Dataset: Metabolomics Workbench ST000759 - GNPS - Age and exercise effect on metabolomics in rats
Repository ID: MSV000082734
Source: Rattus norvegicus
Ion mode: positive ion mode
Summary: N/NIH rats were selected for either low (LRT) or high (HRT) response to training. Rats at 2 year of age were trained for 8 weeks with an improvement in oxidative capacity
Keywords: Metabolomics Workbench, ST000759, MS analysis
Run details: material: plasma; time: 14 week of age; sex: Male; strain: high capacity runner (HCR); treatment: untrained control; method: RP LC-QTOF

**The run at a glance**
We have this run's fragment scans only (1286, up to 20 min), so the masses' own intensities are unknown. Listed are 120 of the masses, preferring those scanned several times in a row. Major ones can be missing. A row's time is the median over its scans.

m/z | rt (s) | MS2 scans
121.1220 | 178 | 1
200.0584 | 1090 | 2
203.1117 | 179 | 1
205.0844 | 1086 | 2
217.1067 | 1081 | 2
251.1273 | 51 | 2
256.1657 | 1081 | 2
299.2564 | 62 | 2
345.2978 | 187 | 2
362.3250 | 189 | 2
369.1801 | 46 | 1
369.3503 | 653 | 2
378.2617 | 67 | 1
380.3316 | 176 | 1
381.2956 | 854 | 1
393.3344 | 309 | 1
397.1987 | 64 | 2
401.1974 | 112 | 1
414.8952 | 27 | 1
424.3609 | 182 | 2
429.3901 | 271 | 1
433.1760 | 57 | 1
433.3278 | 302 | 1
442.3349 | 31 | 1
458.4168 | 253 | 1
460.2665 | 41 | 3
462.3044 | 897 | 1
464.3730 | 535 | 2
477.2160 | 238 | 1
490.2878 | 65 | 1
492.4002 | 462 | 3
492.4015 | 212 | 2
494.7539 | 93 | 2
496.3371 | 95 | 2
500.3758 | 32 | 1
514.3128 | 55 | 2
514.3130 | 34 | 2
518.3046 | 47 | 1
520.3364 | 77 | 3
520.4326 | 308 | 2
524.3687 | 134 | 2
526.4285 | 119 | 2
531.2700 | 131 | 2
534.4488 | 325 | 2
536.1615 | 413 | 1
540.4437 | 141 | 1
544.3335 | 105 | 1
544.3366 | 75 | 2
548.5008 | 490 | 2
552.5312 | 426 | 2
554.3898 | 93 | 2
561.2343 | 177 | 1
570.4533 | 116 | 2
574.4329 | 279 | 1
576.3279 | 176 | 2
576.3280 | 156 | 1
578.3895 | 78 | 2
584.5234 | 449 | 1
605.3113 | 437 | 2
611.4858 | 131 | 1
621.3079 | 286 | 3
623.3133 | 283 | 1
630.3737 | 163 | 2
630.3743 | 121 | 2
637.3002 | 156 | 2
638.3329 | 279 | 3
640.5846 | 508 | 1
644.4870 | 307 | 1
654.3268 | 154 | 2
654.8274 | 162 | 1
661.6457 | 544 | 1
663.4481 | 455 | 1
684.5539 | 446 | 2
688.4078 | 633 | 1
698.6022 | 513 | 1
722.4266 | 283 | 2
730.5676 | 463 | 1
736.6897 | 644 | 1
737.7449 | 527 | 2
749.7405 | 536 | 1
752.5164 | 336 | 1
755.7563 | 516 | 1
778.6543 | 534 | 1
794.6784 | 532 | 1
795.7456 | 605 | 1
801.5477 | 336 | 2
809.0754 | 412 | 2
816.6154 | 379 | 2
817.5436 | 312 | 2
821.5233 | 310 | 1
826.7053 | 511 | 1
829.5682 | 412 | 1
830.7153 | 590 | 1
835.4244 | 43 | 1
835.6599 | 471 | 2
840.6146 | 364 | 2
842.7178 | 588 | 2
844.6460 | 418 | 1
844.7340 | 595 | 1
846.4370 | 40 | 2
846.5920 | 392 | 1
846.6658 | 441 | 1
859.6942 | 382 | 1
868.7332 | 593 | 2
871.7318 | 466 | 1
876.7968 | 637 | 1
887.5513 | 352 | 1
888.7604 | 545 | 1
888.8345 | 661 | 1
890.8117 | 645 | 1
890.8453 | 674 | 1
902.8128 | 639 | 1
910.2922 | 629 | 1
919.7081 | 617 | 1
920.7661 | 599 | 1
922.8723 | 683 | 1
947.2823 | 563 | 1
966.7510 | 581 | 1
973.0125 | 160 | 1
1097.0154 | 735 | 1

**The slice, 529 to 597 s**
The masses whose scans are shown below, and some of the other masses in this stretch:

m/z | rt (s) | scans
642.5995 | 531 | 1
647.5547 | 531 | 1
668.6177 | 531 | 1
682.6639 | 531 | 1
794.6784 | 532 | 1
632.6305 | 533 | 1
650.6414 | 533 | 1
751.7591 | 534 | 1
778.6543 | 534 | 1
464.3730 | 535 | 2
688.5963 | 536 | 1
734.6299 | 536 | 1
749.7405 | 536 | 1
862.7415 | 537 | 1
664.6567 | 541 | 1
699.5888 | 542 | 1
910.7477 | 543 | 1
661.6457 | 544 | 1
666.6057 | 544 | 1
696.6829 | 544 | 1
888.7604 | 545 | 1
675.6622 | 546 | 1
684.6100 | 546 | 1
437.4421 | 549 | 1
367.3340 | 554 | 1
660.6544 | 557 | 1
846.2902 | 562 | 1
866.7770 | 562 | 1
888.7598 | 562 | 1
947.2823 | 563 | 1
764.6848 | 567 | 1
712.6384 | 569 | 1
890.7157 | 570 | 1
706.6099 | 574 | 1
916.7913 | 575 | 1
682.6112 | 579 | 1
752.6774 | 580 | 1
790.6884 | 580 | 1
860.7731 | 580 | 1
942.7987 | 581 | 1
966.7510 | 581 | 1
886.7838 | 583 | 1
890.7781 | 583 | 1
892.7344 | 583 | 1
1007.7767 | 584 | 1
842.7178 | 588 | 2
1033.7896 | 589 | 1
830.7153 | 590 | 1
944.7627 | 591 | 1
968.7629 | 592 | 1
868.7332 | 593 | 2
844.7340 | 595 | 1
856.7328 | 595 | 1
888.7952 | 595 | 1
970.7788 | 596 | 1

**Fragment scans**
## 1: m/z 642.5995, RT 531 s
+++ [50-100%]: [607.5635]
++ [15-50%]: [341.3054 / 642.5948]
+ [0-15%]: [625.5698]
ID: Tentative composition C39H80NO5+.
Fragment ions: 341.3054 C21H41O3+ | 607.5635 C39H75O4+ (H2O + NH3 lost)

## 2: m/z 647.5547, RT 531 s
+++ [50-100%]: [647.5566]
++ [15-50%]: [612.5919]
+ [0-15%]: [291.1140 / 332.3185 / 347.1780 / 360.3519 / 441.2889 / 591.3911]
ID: Tentative composition C39H76NaO5+.

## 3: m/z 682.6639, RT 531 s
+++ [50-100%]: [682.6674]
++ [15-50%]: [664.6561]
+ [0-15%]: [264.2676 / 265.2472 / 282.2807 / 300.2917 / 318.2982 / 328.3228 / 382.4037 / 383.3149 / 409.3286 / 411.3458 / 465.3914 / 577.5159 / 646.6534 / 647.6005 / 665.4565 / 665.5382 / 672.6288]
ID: A weak lead: Cer 43:0;O3, C43H87NO4, [M+H]+. (p = 0.54).
Fragment ions: 264.2676 C18H34N+ | 282.2807 C18H36NO+ | 300.2917 C18H38NO2+ | 318.2982 C18H40NO3+ | 646.6534 C43H84NO2+ (2 H2O lost) | 664.6561 C43H86NO3+ (H2O lost) | 682.6674 C43H88NO4+ precursor

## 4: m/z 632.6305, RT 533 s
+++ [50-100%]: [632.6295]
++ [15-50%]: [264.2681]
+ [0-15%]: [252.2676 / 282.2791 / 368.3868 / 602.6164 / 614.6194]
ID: Ion formula C42H82NO2+; adduct and structure open. (p = 1.00).
Fragment ions: 252.2676 C17H34N+ | 264.2681 C18H34N+ | 282.2791 C18H36NO+ | 368.3868 C24H50NO+ | 614.6194 C42H80NO+ (H2O lost) | 632.6295 C42H82NO2+ precursor

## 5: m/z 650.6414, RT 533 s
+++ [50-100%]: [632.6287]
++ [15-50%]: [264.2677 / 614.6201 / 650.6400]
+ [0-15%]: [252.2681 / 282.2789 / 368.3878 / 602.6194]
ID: Fragments are those of a ceramide. Mass fits Cer 18:1;O2/24:0, C42H83NO3, as [M+H]+. Double-bond positions are not determined.
Fragment ions: 252.2681 C17H34N+ | 264.2677 C18H34N+ | 282.2789 C18H36NO+ | 602.6194 C41H80NO+ (CH4O2 lost) | 614.6201 C42H80NO+ (2 H2O lost) | 650.6400 C42H84NO3+ precursor

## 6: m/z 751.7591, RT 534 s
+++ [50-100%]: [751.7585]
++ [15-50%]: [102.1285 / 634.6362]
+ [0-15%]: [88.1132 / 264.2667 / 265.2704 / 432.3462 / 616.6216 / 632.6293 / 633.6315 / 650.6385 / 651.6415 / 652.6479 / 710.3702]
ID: By mass alone: 102.1285 C6H16N+, 88.1132 C5H14N+. Formula candidates: C48H99N2O3+ 0.20. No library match.

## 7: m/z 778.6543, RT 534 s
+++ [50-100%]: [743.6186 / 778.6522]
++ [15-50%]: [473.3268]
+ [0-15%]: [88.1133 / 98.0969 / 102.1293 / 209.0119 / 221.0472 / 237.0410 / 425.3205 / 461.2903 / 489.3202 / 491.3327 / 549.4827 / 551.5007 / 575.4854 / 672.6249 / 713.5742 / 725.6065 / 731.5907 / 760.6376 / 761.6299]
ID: Mass differences fit NH3 to 761.6299, H2O + NH3 to 743.6186. No confident formula. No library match.

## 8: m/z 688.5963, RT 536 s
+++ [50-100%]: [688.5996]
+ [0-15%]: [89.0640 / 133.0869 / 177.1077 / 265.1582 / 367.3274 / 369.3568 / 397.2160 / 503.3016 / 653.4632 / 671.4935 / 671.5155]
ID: Elutes with scan 5, and the two masses fit one molecule, C42H83NO3, as [M+H]+ there and [M+K]+ here. The ion is then C42H83KNO3+.

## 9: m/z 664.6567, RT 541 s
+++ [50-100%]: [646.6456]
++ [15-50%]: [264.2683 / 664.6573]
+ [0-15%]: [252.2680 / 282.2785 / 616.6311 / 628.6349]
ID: The fragments point to ceramide: Cer 18:1;O2/25:0, C43H85NO3, [M+H]+.
Fragment ions: 264.2683 C18H34N+ | 282.2785 C18H36NO+ | 628.6349 C43H82NO+ (2 H2O lost) | 646.6456 C43H84NO2+ (H2O lost) | 664.6573 C43H86NO3+ precursor

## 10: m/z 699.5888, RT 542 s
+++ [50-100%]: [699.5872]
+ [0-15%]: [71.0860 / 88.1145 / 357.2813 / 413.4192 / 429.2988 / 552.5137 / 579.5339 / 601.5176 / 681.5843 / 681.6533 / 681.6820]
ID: Reads as inorganic or metal-containing ion. (p = 0.80)

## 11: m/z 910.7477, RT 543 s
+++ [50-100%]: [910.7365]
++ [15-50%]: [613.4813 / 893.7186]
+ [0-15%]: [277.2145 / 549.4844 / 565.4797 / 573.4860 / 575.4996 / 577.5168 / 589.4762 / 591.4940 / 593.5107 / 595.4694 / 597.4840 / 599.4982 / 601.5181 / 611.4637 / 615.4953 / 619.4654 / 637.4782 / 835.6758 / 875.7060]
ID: Tentative composition C55H101NNaO7+. This ion alone may not settle the call. (p = 0.86).
Fragment ions: 589.4762 C35H66NaO5+ | 591.4940 C35H68NaO5+ | 595.4694 C37H64NaO4+ | 599.4982 C37H68NaO4+ | 611.4637 C37H64NaO5+ | 637.4782 C39H66NaO5+ | 893.7186 C55H98NaO7+ (NH3 lost)

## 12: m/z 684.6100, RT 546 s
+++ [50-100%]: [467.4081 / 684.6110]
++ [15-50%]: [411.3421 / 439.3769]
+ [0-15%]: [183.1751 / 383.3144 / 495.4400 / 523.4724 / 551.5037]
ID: Level 3: TG 38:0 | C41H78O6 | [M+NH4]+. Sum composition; the individual chains are not resolved.
Fragment ions: 383.3144 C23H43O4+ | 439.3769 C27H51O4+ | 467.4081 C29H55O4+ | 495.4400 C31H59O4+ | 523.4724 C33H63O4+ | 551.5037 C35H67O4+ | 684.6110 C41H82NO6+ precursor

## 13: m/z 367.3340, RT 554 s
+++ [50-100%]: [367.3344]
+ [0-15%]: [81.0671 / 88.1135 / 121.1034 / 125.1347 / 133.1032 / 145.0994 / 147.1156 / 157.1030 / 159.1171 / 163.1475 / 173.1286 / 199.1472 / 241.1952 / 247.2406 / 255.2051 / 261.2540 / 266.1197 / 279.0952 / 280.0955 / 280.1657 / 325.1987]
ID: Tentative composition C27H43+.

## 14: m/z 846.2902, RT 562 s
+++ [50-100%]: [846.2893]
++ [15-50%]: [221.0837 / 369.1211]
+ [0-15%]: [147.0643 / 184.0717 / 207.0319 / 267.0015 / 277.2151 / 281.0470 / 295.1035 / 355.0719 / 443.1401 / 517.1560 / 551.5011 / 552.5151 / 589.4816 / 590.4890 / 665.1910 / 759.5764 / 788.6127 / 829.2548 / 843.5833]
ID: Reads as siloxane background ion. (p = 0.95)

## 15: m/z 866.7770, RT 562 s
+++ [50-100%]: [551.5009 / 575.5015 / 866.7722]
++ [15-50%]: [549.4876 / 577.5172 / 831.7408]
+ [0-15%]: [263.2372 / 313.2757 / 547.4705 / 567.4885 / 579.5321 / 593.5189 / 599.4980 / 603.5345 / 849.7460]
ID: No confident formula. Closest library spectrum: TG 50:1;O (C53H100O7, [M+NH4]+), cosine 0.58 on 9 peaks; too weak to name it.

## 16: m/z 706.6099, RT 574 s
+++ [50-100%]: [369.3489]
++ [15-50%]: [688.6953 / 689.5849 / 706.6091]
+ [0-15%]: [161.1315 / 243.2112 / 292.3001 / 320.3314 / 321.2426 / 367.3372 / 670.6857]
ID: Ion formula C47H80NO3+; adduct and structure open. A better scan would help confirm this.

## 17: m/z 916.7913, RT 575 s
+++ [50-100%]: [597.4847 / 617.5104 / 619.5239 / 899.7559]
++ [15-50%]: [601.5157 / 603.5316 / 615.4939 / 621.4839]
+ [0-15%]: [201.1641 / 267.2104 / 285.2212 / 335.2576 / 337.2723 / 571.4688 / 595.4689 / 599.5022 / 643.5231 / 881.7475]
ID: Likely formula C57H102O7 ([M+NH4]+, ion C57H106NO7+).

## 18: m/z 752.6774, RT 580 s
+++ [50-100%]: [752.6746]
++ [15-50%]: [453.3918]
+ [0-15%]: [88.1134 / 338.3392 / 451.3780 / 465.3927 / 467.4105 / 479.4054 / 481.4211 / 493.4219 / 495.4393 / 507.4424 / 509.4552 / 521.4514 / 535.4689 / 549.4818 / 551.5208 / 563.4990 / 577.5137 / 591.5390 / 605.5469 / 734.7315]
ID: Tentative composition C46H90NO6+.

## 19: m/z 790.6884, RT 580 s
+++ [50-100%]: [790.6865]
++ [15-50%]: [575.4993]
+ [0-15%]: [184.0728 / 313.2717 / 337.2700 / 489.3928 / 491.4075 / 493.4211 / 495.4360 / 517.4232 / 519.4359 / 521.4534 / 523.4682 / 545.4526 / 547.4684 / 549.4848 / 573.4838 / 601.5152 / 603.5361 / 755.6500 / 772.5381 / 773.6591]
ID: Ion formula C49H92NO6+; adduct and structure open. (p = 1.00). Likely class: Glycerolipids.
Fragment ions: 313.2717 C19H37O3+ | 489.3928 C31H53O4+ | 491.4075 C31H55O4+ | 517.4232 C33H57O4+ | 521.4534 C33H61O4+ | 545.4526 C35H61O4+ | 547.4684 C35H63O4+ | 549.4848 C35H65O4+ | 573.4838 C37H65O4+ | 601.5152 C39H69O4+ | 603.5361 C39H71O4+ | 755.6500 C49H87O5+ (H2O + NH3 lost) | 790.6865 C49H92NO6+ precursor

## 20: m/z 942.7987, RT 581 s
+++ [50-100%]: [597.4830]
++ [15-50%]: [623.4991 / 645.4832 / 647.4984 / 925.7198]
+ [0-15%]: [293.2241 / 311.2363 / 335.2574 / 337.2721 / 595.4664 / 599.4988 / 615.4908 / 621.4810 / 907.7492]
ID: Ion formula C57H109NNaO7+; adduct and structure open. This ion alone may not settle the call.

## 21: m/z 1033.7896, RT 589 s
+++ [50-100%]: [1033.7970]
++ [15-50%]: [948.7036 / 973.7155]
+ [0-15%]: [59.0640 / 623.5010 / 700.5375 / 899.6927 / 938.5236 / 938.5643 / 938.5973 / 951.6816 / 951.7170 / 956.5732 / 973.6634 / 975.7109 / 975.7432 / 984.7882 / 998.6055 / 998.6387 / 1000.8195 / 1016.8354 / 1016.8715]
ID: Tentative composition C67H105N2O6+. This ion alone may not settle the call. (p = 0.83).
Fragment ions: 948.7036 C62H94NO6+ (C5H11N lost) | 973.7155 C64H95NO6+• | 975.7432 C65H99O6+ (C2H6N2 lost) | 1033.7970 C67H105N2O6+ precursor

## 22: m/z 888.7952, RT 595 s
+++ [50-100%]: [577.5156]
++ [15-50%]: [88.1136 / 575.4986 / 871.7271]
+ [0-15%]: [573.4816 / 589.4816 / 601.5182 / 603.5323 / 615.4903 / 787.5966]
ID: Ion formula C56H106NO6+; adduct and structure open. A better scan would help confirm this. (p = 0.95).
Fragment ions: 577.5156 C37H69O4+ | 603.5323 C39H71O4+

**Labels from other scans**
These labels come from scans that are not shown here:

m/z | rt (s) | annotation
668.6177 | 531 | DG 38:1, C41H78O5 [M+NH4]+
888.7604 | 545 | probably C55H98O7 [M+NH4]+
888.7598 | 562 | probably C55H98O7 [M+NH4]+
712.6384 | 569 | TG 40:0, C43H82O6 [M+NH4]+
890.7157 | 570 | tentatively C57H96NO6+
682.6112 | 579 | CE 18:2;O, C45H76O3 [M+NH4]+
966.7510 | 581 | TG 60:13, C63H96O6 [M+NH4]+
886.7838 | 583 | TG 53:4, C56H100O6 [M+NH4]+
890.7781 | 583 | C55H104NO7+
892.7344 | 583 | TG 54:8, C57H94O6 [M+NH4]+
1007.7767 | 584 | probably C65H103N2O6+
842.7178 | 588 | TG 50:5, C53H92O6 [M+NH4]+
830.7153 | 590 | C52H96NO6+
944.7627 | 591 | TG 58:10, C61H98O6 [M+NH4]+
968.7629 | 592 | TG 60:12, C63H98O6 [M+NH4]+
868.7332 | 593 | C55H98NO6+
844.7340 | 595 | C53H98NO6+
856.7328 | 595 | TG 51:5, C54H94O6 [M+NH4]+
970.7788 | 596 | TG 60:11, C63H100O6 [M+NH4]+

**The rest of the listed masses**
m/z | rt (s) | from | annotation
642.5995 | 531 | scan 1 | tentatively C39H80NO5+
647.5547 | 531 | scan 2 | tentatively C39H76NaO5+
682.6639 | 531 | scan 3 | tentatively Cer 43:0;O3, C43H87NO4 [M+H]+
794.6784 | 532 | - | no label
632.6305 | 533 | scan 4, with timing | probably [M+H-H2O]+ of the molecule that gives 650.6414 (Cer 18:1;O2/24:0)
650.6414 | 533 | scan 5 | Cer 18:1;O2/24:0, C42H83NO3 [M+H]+
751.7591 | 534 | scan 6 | no label
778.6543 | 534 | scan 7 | no label
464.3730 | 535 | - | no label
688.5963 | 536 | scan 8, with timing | probably [M+K]+ of the molecule that gives 650.6414 (Cer 18:1;O2/24:0)
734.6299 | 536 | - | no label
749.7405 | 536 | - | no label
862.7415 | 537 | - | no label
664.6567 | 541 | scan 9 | Cer 18:1;O2/25:0, C43H85NO3 [M+H]+
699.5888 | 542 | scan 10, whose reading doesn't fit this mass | no label
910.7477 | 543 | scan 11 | tentatively C55H101NNaO7+
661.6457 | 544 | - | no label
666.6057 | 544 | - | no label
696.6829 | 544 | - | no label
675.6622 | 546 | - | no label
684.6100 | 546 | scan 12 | TG 38:0, C41H78O6 [M+NH4]+
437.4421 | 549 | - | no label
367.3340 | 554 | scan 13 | tentatively C27H43+
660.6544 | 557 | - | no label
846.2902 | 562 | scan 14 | probably a siloxane background ion
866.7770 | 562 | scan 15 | no label
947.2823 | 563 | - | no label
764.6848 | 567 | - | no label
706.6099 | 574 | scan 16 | probably C47H80NO3+
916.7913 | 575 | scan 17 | probably C57H102O7 [M+NH4]+
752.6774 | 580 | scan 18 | tentatively C46H90NO6+
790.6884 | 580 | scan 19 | C49H92NO6+
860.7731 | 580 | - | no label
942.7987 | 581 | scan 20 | probably C57H109NNaO7+
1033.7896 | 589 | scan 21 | tentatively C67H105N2O6+
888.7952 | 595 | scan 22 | probably C56H106NO6+

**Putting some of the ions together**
- At 533 s, 3 masses probably come from one molecule, Cer 18:1;O2/24:0 (C42H83NO3): 650.6414 [M+H]+, 688.5963 [M+K]+ and 632.6305 [M+H-H2O]+.